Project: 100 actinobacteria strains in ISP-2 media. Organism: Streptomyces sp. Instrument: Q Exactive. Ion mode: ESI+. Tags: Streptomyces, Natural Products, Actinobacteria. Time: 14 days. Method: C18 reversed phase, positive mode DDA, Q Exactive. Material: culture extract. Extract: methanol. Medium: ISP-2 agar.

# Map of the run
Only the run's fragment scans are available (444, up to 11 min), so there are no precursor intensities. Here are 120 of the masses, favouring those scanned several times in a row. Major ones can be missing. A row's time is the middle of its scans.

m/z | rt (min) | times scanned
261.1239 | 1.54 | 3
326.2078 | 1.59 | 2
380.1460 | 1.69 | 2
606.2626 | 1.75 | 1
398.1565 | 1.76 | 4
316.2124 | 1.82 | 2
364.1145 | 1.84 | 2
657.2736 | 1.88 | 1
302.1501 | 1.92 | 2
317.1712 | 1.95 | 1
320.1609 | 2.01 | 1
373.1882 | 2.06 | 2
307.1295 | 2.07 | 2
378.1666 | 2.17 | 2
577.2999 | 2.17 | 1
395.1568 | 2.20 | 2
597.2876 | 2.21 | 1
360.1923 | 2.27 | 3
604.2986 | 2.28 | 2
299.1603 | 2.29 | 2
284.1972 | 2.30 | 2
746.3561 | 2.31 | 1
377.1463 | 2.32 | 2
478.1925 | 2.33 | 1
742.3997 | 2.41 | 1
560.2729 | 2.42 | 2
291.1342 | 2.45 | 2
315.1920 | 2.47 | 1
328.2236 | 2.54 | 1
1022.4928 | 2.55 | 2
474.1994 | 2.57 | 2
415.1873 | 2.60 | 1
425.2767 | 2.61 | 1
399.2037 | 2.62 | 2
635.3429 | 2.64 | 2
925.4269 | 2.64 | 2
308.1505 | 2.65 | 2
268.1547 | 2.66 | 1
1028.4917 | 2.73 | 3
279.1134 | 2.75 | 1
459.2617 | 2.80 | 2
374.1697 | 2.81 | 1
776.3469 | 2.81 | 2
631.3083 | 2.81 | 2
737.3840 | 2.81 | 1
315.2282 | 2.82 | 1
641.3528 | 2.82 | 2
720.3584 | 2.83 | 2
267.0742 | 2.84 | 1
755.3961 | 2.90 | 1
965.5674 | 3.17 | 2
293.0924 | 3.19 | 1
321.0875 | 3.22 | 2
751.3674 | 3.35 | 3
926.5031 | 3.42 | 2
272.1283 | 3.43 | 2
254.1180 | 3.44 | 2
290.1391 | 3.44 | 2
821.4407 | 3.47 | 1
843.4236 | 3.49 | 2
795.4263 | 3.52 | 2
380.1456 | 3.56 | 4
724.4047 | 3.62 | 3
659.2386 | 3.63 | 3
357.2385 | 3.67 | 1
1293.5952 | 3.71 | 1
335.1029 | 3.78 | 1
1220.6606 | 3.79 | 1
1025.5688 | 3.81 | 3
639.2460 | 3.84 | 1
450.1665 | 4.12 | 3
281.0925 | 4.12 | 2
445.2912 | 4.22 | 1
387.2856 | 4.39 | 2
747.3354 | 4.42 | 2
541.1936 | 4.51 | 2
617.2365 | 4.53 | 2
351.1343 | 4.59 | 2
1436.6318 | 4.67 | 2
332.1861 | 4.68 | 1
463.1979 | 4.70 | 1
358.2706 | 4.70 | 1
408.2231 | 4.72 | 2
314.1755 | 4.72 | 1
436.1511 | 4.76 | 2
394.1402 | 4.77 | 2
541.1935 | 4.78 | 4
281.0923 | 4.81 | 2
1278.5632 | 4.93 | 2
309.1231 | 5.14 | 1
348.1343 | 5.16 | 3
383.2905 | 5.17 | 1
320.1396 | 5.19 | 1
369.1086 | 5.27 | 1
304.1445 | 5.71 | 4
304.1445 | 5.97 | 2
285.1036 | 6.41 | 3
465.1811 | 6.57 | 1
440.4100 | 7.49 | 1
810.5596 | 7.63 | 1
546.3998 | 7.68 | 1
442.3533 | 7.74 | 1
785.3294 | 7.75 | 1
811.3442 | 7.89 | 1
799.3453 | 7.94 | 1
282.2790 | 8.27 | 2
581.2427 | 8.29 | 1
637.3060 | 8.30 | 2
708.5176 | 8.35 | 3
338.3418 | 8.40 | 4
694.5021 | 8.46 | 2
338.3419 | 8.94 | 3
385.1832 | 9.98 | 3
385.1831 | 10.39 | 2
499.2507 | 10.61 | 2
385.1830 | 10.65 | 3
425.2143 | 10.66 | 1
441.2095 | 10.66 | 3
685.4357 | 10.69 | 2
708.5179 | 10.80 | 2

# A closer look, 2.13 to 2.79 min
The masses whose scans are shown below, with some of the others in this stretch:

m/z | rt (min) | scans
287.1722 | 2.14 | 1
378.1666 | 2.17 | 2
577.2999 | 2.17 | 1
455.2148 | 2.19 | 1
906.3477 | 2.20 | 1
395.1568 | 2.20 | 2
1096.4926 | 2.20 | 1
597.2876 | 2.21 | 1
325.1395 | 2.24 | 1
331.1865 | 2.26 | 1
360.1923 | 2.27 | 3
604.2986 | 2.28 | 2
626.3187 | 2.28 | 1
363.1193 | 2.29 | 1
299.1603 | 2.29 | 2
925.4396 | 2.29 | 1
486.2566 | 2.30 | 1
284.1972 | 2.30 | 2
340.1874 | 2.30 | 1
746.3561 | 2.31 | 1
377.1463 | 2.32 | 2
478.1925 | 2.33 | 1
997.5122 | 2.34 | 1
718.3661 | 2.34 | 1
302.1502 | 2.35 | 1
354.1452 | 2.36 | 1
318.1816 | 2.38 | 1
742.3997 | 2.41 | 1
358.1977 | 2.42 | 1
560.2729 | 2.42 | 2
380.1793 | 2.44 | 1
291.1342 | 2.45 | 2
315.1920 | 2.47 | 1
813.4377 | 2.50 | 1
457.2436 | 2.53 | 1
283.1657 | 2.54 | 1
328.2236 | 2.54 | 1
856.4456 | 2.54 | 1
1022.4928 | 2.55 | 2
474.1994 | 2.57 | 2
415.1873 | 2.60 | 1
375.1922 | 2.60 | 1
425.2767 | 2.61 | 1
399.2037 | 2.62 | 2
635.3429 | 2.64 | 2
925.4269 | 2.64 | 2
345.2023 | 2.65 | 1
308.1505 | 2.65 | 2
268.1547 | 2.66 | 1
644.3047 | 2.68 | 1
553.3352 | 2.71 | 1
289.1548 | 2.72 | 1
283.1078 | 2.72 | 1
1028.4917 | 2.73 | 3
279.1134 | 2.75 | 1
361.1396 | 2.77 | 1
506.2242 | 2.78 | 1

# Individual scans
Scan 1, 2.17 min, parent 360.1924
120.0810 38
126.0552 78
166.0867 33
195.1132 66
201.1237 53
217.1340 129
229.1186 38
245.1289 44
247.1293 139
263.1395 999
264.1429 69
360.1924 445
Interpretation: [M+H]+ of C19H25N3O4; a weak lead is Pro-Pro-Phe, O=C(O)C(Cc1ccccc1)NC(=O)C1CCCN1C(=O)C1CCCN1 or something close to it. (p = 0.54).
Peak formulas, by exact mass: 126.0552 C6H8NO2+; 195.1132 C10H15N2O2+ (loss of C9H11NO2); 201.1237 C9H17N2O3+ (loss of C10H9NO); 217.1340 C13H17N2O+ (loss of C6H9NO3); 245.1289 C14H17N2O2+ (loss of C5H9NO2); 263.1395 C14H19N2O3+ (loss of C5H7NO); 360.1924 precursor

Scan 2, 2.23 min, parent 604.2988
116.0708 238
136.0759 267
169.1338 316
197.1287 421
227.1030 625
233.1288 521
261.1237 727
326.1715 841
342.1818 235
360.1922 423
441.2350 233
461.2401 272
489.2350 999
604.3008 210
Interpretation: [M+H]+ of C29H41N5O9; probably beta-casochemotide-1, CC(C)C(NC(=O)C1CCCN1C(=O)C(N)Cc1ccc(O)cc1)C(=O)NC(CCC(=O)O)C(=O)N1CCCC1C(=O)O or a near isomer. (p = 0.73).
Peak formulas, by exact mass: 116.0708 C5H10NO2+; 136.0759 C8H10NO+; 169.1338 C9H17N2O+; 197.1287 C10H17N2O2+; 227.1030 C10H15N2O4+; 233.1288 C13H17N2O2+; 261.1237 C14H17N2O3+; 326.1715 C15H24N3O5+; 342.1818 C19H24N3O3+; 360.1922 C19H26N3O4+; 441.2350 C20H33N4O7+ (loss of C9H9NO2); 461.2401 C23H33N4O6+ (loss of C6H9NO3); 489.2350 C24H33N4O7+ (loss of C5H9NO2); 604.3008 precursor

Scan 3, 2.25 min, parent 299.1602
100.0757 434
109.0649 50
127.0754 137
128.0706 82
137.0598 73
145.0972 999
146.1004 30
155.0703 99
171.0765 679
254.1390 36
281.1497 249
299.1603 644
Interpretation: Composition C14H23N2O5+; not identified further. (p = 1.00).
Peak formulas, by exact mass: 100.0757 C5H10NO+ (loss of C9H13NO4); 109.0649 C7H9O+ (loss of C7H14N2O4); 127.0754 C7H11O2+ (loss of C7H12N2O3); 128.0706 C6H10NO2+ (loss of C8H13NO3); 137.0598 C8H9O2+ (loss of C6H14N2O3); 145.0972 C6H13N2O2+ (loss of C8H10O3); 155.0703 C8H11O3+ (loss of C6H12N2O2); 171.0765 C7H11N2O3+ (loss of C7H12O2); 281.1497 C14H21N2O4+ (loss of H2O); 299.1603 precursor

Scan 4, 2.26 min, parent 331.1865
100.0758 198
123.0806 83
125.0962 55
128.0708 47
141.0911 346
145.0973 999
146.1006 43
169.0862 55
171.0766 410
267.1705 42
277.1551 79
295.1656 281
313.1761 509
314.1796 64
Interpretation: C15H27N2O6+; most likely C15H26N2O6 as [M+H]+. No structure assigned. (p = 0.94). Likely class: Carboxylic acids and derivatives.
Peak formulas, by exact mass: 100.0758 C5H10NO+; 123.0806 C8H11O+; 125.0962 C8H13O+; 128.0708 C6H10NO2+; 141.0911 C8H13O2+ (loss of C7H14N2O4); 145.0973 C6H13N2O2+ (loss of C9H14O4); 169.0862 C9H13O3+ (loss of C6H14N2O3); 171.0766 C7H11N2O3+ (loss of C8H16O3); 267.1705 C14H23N2O3+ (loss of CH2O2 + H2O); 277.1551 C15H21N2O3+ (loss of 3 H2O); 295.1656 C15H23N2O4+ (loss of 2 H2O); 313.1761 C15H25N2O5+ (loss of H2O)

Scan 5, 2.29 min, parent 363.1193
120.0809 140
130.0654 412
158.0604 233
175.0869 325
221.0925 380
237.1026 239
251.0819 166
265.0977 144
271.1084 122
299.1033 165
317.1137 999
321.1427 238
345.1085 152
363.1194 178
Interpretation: C17H19N2O7+; most likely C17H18N2O7 as [M+H]+. No structure assigned. (p = 0.84).
Peak formulas, by exact mass: 120.0809 C8H10N+; 130.0654 C9H8N+; 158.0604 C10H8NO+; 175.0869 C10H11N2O+ (loss of C7H8O6); 221.0925 C11H13N2O3+ (loss of C6H6O4); 237.1026 C15H13N2O+ (loss of C2H6O6); 251.0819 C15H11N2O2+; 265.0977 C16H13N2O2+; 271.1084 C15H15N2O3+ (loss of C2H4O4); 299.1033 C16H15N2O4+ (loss of CH2O2 + H2O); 317.1137 C16H17N2O5+ (loss of CH2O2); 345.1085 C17H17N2O6+ (loss of H2O); 363.1194 precursor

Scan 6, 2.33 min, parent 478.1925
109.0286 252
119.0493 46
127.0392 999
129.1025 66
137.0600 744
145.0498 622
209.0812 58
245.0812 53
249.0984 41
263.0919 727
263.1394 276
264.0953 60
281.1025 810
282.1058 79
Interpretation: Tentative: 6-O-(Phenylacetyl)-alpha-D-glucopyranosyl alpha-D-glucopyranoside (C20H28O12, [M+NH4]+), O=C(Cc1ccccc1)OCC1OC(OC2OC(CO)C(O)C(O)C2O)C(O)C(O)C1O, or a close isomer.
Peak formulas, by exact mass: 109.0286 C6H5O2+; 127.0392 C6H7O3+; 137.0600 C8H9O2+; 145.0498 C6H9O4+; 209.0812 C11H13O4+; 245.0812 C14H13O4+; 281.1025 C14H17O6+ (loss of C6H15NO6)

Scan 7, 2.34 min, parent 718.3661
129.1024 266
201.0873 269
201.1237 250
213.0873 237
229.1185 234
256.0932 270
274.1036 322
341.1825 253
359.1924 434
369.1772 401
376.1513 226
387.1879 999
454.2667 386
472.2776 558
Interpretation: By mass alone: 129.1024 C6H13N2O+.

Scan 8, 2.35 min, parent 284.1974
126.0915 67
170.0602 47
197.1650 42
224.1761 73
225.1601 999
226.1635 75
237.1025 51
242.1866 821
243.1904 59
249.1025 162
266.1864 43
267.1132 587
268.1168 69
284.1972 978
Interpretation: Tentative composition C14H26N3O3+. (p = 0.53).
Peak formulas, by exact mass: 126.0915 C7H12NO+ (loss of C7H14N2O2); 197.1650 C11H21N2O+ (loss of C3H5NO2); 224.1761 C12H22N3O+ (loss of C2H4O2); 225.1601 C12H21N2O2+ (loss of C2H5NO); 242.1866 C12H24N3O2+ (loss of C2H2O); 266.1864 C14H24N3O2+ (loss of H2O); 284.1972 precursor

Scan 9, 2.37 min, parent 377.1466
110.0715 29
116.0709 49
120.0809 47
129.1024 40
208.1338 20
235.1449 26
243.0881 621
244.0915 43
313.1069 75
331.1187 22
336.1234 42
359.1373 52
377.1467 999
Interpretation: Likely Riboflavin, Cc1cc2nc3c(=O)[nH]c(=O)nc-3n(CC(O)C(O)C(O)CO)c2cc1C (C17H20N4O6, [M+H]+). (p = 0.84).
Chance of each structure for C17H20N4O6 [M+H]+: 84% Riboflavin, Cc1cc2nc3c(=O)[nH]c(=O)nc-3n(CC(O)C(O)C(O)CO)c2cc1C; 16% none of these
Peak formulas, by exact mass: 110.0715 C5H8N3+; 116.0709 C5H10NO2+; 120.0809 C8H10N+; 129.1024 C6H13N2O+; 235.1449 C13H19N2O2+ (loss of C4H2N2O4); 243.0881 C12H11N4O2+ from *n1c2nc(=O)[nH]c(=O)c-2nc2cc(C)c(C)cc21; 313.1069 C16H15N3O4+•; 377.1467 precursor

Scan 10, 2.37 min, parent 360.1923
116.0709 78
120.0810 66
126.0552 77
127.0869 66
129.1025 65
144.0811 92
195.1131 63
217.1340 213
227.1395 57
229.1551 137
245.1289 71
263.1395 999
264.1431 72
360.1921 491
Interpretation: [M+H]+ of C19H25N3O4; a weak lead is Pro-Pro-Phe, O=C(O)C(Cc1ccccc1)NC(=O)C1CCCN1C(=O)C1CCCN1 or something close to it. (p = 0.52).
Peak formulas, by exact mass: 116.0709 C5H10NO2+; 120.0810 C8H10N+; 126.0552 C6H8NO2+; 127.0869 C6H11N2O+; 129.1025 C6H13N2O+; 144.0811 C10H10N+; 195.1131 C10H15N2O2+ (loss of C9H11NO2); 217.1340 C13H17N2O+ (loss of C6H9NO3); 227.1395 C11H19N2O3+ (loss of C8H7NO); 229.1551 C11H21N2O3+ (loss of C8H5NO); 245.1289 C14H17N2O2+ (loss of C5H9NO2); 263.1395 C14H19N2O3+ (loss of C5H7NO); 360.1921 precursor

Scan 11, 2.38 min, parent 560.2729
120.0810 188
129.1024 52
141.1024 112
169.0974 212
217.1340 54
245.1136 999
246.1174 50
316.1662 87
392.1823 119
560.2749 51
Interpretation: [M+H]+ of C27H37N5O8; probably CC(N)C(=O)N1CCCC1C(=O)NC(Cc1ccccc1)C(=O)N1CCCC1C(=O)NC(CCC(=O)O)C(=O)O or a near isomer. (p = 0.77). Likely class: Polypeptides.
Peak formulas, by exact mass: 120.0810 C8H10N+; 129.1024 C6H13N2O+; 141.1024 C7H13N2O+; 169.0974 C8H13N2O2+; 217.1340 C13H17N2O+; 245.1136 C10H17N2O5+; 316.1662 C17H22N3O3+; 392.1823 C19H26N3O6+ (loss of C8H12N2O2); 560.2749 precursor

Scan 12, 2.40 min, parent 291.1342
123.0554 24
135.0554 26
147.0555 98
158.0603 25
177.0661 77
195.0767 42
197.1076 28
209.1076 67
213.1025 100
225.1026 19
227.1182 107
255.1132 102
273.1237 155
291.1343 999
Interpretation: Composition C15H19N2O4+; not identified further. (p = 0.98).
Peak formulas, by exact mass: 123.0554 C6H7N2O+ (loss of C9H12O3); 135.0554 C7H7N2O+ (loss of C8H12O3); 147.0555 C8H7N2O+ (loss of C7H12O3); 158.0603 C10H8NO+ (loss of C5H11NO3); 177.0661 C9H9N2O2+ (loss of C6H10O2); 195.0767 C9H11N2O3+ (loss of C6H8O); 197.1076 C13H13N2+ (loss of C2H6O4); 209.1076 C14H13N2+; 213.1025 C13H13N2O+ (loss of C2H6O3); 225.1026 C14H13N2O+; 227.1182 C14H15N2O+ (loss of CH2O2 + H2O); 255.1132 C15H15N2O2+ (loss of 2 H2O); 273.1237 C15H17N2O3+ (loss of H2O); 291.1343 precursor

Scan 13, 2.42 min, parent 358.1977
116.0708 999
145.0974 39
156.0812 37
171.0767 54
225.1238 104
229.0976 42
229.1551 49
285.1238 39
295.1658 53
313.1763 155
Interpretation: C16H28N3O6+; most likely C16H27N3O6 as [M+H]+. No structure assigned. (p = 0.97). Likely class: Carboxylic acids and derivatives.
Chance of each structure for C16H27N3O6 [M+H]+: 5% Glu-Ile-Pro, CCC(C)C(NC(=O)C(N)CCC(=O)O)C(=O)N1CCCC1C(=O)O; 5% Glu-Leu-Pro, CC(C)CC(NC(=O)C(N)CCC(=O)O)C(=O)N1CCCC1C(=O)O; 90% none of these
Peak formulas, by exact mass: 116.0708 C5H10NO2+; 171.0767 C7H11N2O3+ (loss of C9H17NO3); 225.1238 C11H17N2O3+ (loss of C5H11NO3); 229.0976 C13H13N2O2+; 229.1551 C11H21N2O3+ (loss of C5H7NO3); 295.1658 C15H23N2O4+ (loss of CH5NO2); 313.1763 C15H25N2O5+ (loss of CH3NO)

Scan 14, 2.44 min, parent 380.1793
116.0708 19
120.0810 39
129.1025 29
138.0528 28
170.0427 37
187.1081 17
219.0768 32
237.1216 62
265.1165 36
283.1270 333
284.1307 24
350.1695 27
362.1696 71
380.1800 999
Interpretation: Comes out with scan 13, and together they fit one molecule, C16H27N3O6, as [M+H]+ there and [M+Na]+ here. The ion is then C16H27N3NaO6+.
Peak formulas, by exact mass: 116.0708 C5H10NO2+; 120.0810 C8H10N+; 129.1025 C6H13N2O+; 138.0528 C5H9NNaO2+; 170.0427 C5H9NNaO4+; 187.1081 C8H15N2O3+ (loss of C8H12NNaO3); 237.1216 C10H18N2NaO3+ (loss of C6H9NO3); 265.1165 C11H18N2NaO4+ (loss of C5H9NO2); 283.1270 C11H20N2NaO5+ (loss of C5H7NO); 350.1695 C15H25N3NaO5+ (loss of CH2O); 362.1696 C16H25N3NaO5+ (loss of H2O); 380.1800 precursor

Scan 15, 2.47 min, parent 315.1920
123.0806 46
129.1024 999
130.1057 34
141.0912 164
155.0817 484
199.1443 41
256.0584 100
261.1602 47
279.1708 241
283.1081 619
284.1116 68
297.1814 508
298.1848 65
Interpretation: C15H27N2O5+; most likely C15H26N2O5 as [M+H]+. No structure assigned. (p = 0.94).
Chance of each structure for C15H26N2O5 [M+H]+: 11% CC(C)C=CC(O)C(O)C(O)C(=O)NC1CCCCNC1=O; 89% none of these
Peak formulas, by exact mass: 123.0806 C8H11O+ (loss of C7H16N2O4); 129.1024 C6H13N2O+ (loss of C9H14O4); 141.0912 C8H13O2+ (loss of C7H14N2O3); 155.0817 C7H11N2O2+ (loss of C8H16O3); 199.1443 C10H19N2O2+ (loss of C5H8O3); 261.1602 C15H21N2O2+ (loss of 3 H2O); 279.1708 C15H23N2O3+ (loss of 2 H2O); 297.1814 C15H25N2O4+ (loss of H2O)

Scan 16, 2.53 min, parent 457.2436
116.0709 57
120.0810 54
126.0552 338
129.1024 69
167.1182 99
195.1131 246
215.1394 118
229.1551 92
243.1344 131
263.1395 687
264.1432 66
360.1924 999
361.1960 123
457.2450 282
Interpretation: C24H33N4O5+; most likely C24H32N4O5 as [M+H]+. No structure assigned. (p = 0.96). Likely class: Polypeptides.
Chance of each structure for C24H32N4O5 [M+H]+: 21% O=C(O)C(Cc1ccccc1)NC(=O)C1CCCN1C(=O)C1CCCN1C(=O)C1CCCN1 (in silico); 79% none of these
Peak formulas, by exact mass: 116.0709 C5H10NO2+; 120.0810 C8H10N+; 126.0552 C6H8NO2+; 129.1024 C6H13N2O+; 167.1182 C9H15N2O+; 195.1131 C10H15N2O2+; 215.1394 C10H19N2O3+; 229.1551 C11H21N2O3+; 243.1344 C11H19N2O4+; 263.1395 C14H19N2O3+ (loss of C10H14N2O2); 360.1924 C19H26N3O4+ (loss of C5H7NO); 457.2450 precursor

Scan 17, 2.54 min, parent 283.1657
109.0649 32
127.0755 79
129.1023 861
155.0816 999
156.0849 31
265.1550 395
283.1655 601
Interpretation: Composition C14H23N2O4+; not identified further. (p = 0.99). Likely class: Carboxylic acids and derivatives.
Peak formulas, by exact mass: 127.0755 C7H11O2+ (loss of C7H12N2O2); 129.1023 C6H13N2O+ (loss of C8H10O3); 155.0816 C7H11N2O2+ (loss of C7H12O2); 265.1550 C14H21N2O3+ (loss of H2O); 283.1655 precursor

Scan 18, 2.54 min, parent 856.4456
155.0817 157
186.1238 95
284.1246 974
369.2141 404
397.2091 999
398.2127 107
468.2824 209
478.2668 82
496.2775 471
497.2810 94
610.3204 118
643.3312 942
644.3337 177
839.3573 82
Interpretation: C37H62N9O14+; most likely C37H61N9O14 as [M+H]+. No structure assigned. (p = 0.83).
Chance of each structure for C37H61N9O14 [M+H]+: 7% CCC(C)C(NC(=O)C(CCC(=O)O)NC(=O)CNC(=O)C1CCCN1C(=O)C(NC(=O)C(N)CC(N)=O)C(C)C)C(=O)NC(C(=O)NC(CCC(=O)O)C(=O)O)C(C)C (in silico); 4% CC(C)CC(NC(=O)C(CCC(=O)O)NC(=O)CNC(=O)C1CCCN1C(=O)C(NC(=O)C(N)CC(N)=O)C(C)C)C(=O)NC(C(=O)NC(CCC(=O)O)C(=O)O)C(C)C (in silico); 89% none of these
Peak formulas, by exact mass: 155.0817 C7H11N2O2+; 186.1238 C8H16N3O2+

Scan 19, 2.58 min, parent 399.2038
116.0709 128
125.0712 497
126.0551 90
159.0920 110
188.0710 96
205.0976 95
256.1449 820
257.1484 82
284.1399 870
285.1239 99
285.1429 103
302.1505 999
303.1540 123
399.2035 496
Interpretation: [M+H]+ of C21H26N4O4; a weak lead is O=C(O)C(Cc1c[nH]c2ccccc12)NC(=O)C1CCCN1C(=O)C1CCCN1 or something close to it. (p = 0.52).
Chance of each structure for C21H26N4O4 [M+H]+: 41% O=C(O)C(Cc1c[nH]c2ccccc12)NC(=O)C1CCCN1C(=O)C1CCCN1; 59% none of these
Peak formulas, by exact mass: 116.0709 C5H10NO2+; 125.0712 C6H9N2O+; 126.0551 C6H8NO2+; 159.0920 C10H11N2+; 188.0710 C11H10NO2+; 205.0976 C11H13N2O2+ (loss of C10H14N2O2); 256.1449 C15H18N3O+ (loss of C6H9NO3); 284.1399 C16H18N3O2+ (loss of C5H9NO2); 285.1239 C16H17N2O3+ (loss of C5H10N2O); 302.1505 C16H20N3O3+ (loss of C5H7NO); 399.2035 precursor

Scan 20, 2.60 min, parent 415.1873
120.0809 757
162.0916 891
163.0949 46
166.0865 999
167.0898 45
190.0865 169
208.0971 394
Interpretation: Composition C22H27N2O6+; not identified further. (p = 0.98). Likely class: Carboxylic acids and derivatives.
Peak formulas, by exact mass: 120.0809 C8H10N+; 162.0916 C10H12NO+; 166.0865 C9H12NO2+; 190.0865 C11H12NO2+; 208.0971 C11H14NO3+

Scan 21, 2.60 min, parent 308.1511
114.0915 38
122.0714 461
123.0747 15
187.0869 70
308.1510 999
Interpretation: Tentative composition C16H22NO5+. A better scan would help confirm this.

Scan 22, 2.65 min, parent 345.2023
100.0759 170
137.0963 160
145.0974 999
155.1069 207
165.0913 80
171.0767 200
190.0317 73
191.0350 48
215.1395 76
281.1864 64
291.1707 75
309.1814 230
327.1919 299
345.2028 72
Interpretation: C16H29N2O6+; most likely C16H28N2O6 as [M+H]+. No structure assigned. (p = 0.87).
Peak formulas, by exact mass: 100.0759 C5H10NO+; 137.0963 C9H13O+; 145.0974 C6H13N2O2+; 155.1069 C9H15O2+ (loss of C7H14N2O4); 165.0913 C10H13O2+ (loss of C6H16N2O4); 171.0767 C7H11N2O3+ (loss of C9H18O3); 215.1395 C10H19N2O3+ (loss of C6H10O3); 281.1864 C15H25N2O3+ (loss of CH2O2 + H2O); 291.1707 C16H23N2O3+ (loss of 3 H2O); 309.1814 C16H25N2O4+ (loss of 2 H2O); 327.1919 C16H27N2O5+ (loss of H2O); 345.2028 precursor

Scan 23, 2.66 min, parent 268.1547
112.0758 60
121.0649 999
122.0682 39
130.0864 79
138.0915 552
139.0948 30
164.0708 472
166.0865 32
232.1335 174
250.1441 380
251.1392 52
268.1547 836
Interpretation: C14H22NO4+; most likely C14H21NO4 as [M+H]+. No structure assigned. (p = 0.97).
Chance of each structure for C14H21NO4 [M+H]+: 22% CC(C)(CO)C(O)C(=O)NCCc1ccc(O)cc1 (in silico); 78% none of these
Peak formulas, by exact mass: 112.0758 C6H10NO+ (loss of C8H12O3); 121.0649 C8H9O+ (loss of C6H13NO3); 130.0864 C6H12NO2+ (loss of C8H10O2); 138.0915 C8H12NO+ (loss of C6H10O3); 164.0708 C9H10NO2+ (loss of C5H12O2); 232.1335 C14H18NO2+ (loss of 2 H2O); 250.1441 C14H20NO3+ (loss of H2O); 268.1547 precursor

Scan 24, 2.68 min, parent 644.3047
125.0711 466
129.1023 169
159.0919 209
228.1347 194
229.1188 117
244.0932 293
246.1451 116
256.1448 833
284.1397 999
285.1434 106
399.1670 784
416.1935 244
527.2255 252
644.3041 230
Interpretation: C30H42N7O9+; most likely C30H41N7O9 as [M+H]+. No structure assigned. (p = 0.98). Likely class: Polypeptides.
Chance of each structure for C30H41N7O9 [M+H]+: 21% CC(C)C(NC(=O)C(CCC(N)=O)NC(=O)C(CC(=O)O)NC(=O)C(Cc1c[nH]c2ccccc12)NC(=O)C1CCCN1)C(=O)O (in silico); 79% none of these
Peak formulas, by exact mass: 125.0711 C6H9N2O+; 129.1023 C6H13N2O+; 159.0919 C10H11N2+; 228.1347 C10H18N3O3+; 256.1448 C15H18N3O+; 284.1397 C16H18N3O2+; 644.3041 precursor

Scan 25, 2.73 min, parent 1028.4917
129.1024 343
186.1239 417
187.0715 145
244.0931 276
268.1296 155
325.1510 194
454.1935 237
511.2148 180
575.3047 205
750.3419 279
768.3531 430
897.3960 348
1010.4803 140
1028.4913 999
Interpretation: Neutral losses: H2O to 1010.4803. By mass alone: 129.1024 C6H13N2O+.

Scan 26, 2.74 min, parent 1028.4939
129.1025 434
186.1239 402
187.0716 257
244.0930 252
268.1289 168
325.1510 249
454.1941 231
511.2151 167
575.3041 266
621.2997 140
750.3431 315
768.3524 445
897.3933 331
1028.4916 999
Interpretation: By mass alone: 129.1025 C6H13N2O+.

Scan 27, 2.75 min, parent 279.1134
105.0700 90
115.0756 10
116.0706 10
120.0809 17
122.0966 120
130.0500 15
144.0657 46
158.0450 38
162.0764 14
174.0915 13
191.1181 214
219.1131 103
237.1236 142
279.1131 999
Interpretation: By mass alone: 144.0657 C6H10NO3+, 130.0500 C5H8NO3+, 122.0966 C8H12N+, 120.0809 C8H10N+, 105.0700 C8H9+.

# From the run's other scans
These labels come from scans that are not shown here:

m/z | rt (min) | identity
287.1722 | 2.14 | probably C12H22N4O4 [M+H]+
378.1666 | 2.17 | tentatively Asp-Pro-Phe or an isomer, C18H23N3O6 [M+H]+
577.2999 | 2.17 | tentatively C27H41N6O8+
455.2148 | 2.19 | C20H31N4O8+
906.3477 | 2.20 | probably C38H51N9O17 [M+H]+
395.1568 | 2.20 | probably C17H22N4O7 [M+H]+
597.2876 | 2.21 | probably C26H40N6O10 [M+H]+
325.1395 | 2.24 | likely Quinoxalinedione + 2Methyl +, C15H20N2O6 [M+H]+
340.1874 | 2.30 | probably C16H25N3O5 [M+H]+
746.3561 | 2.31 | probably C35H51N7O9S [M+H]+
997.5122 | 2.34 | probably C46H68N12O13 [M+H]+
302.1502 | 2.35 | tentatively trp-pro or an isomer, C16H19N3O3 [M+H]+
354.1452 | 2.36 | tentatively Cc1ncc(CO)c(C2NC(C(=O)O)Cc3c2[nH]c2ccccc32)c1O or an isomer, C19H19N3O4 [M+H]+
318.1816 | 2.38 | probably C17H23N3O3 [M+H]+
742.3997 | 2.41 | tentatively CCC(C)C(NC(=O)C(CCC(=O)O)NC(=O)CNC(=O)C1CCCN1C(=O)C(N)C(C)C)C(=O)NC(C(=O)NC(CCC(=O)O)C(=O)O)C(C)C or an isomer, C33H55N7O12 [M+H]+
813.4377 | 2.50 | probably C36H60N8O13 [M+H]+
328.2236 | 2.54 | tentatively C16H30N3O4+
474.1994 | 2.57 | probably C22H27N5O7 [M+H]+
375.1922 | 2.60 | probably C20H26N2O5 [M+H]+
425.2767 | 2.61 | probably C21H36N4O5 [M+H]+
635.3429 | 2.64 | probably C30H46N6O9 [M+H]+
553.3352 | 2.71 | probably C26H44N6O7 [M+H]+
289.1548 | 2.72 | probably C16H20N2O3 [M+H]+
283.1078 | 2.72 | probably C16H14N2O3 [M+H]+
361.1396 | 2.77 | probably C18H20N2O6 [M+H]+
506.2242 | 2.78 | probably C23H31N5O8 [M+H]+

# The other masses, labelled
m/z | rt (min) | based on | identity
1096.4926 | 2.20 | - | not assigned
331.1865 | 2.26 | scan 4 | probably C15H26N2O6 [M+H]+
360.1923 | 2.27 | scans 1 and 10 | tentatively Pro-Pro-Phe or an isomer, C19H25N3O4 [M+H]+
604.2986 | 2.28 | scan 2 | likely beta-casochemotide-1 or an isomer, C29H41N5O9 [M+H]+
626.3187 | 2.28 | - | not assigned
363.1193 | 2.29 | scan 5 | probably C17H18N2O7 [M+H]+
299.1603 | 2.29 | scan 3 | C14H23N2O5+
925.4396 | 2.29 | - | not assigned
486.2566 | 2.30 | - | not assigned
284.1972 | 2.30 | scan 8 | tentatively C14H26N3O3+
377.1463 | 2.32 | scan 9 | likely Riboflavin, C17H20N4O6 [M+H]+
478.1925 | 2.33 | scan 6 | tentatively 6-O-(Phenylacetyl)-alpha-D-glucopyranosyl alpha-D-glucopyranoside or an isomer, C20H28O12 [M+NH4]+
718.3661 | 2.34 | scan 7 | not assigned
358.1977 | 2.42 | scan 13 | probably C16H27N3O6 [M+H]+
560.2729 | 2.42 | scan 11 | likely CC(N)C(=O)N1CCCC1C(=O)NC(Cc1ccccc1)C(=O)N1CCCC1C(=O)NC(CCC(=O)O)C(=O)O or an isomer, C27H37N5O8 [M+H]+
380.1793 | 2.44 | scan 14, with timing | probably [M+Na]+ of the molecule that gives 358.1977 (C16H27N3O6)
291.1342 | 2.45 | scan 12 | C15H19N2O4+
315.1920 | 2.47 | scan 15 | probably C15H26N2O5 [M+H]+
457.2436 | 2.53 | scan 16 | probably C24H32N4O5 [M+H]+
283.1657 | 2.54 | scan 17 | C14H23N2O4+
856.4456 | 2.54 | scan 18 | probably C37H61N9O14 [M+H]+
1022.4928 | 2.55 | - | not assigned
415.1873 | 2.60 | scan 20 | C22H27N2O6+
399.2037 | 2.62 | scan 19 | tentatively O=C(O)C(Cc1c[nH]c2ccccc12)NC(=O)C1CCCN1C(=O)C1CCCN1 or an isomer, C21H26N4O4 [M+H]+
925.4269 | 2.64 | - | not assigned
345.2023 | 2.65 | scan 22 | probably C16H28N2O6 [M+H]+
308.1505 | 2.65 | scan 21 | tentatively C16H22NO5+
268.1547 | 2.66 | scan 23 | probably C14H21NO4 [M+H]+
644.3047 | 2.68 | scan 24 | probably C30H41N7O9 [M+H]+
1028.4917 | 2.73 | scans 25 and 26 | not assigned
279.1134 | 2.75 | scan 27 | not assigned

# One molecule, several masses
- At 2.42 min, 2 masses probably come from one molecule, C16H27N3O6: 358.1977 [M+H]+ and 380.1793 [M+Na]+.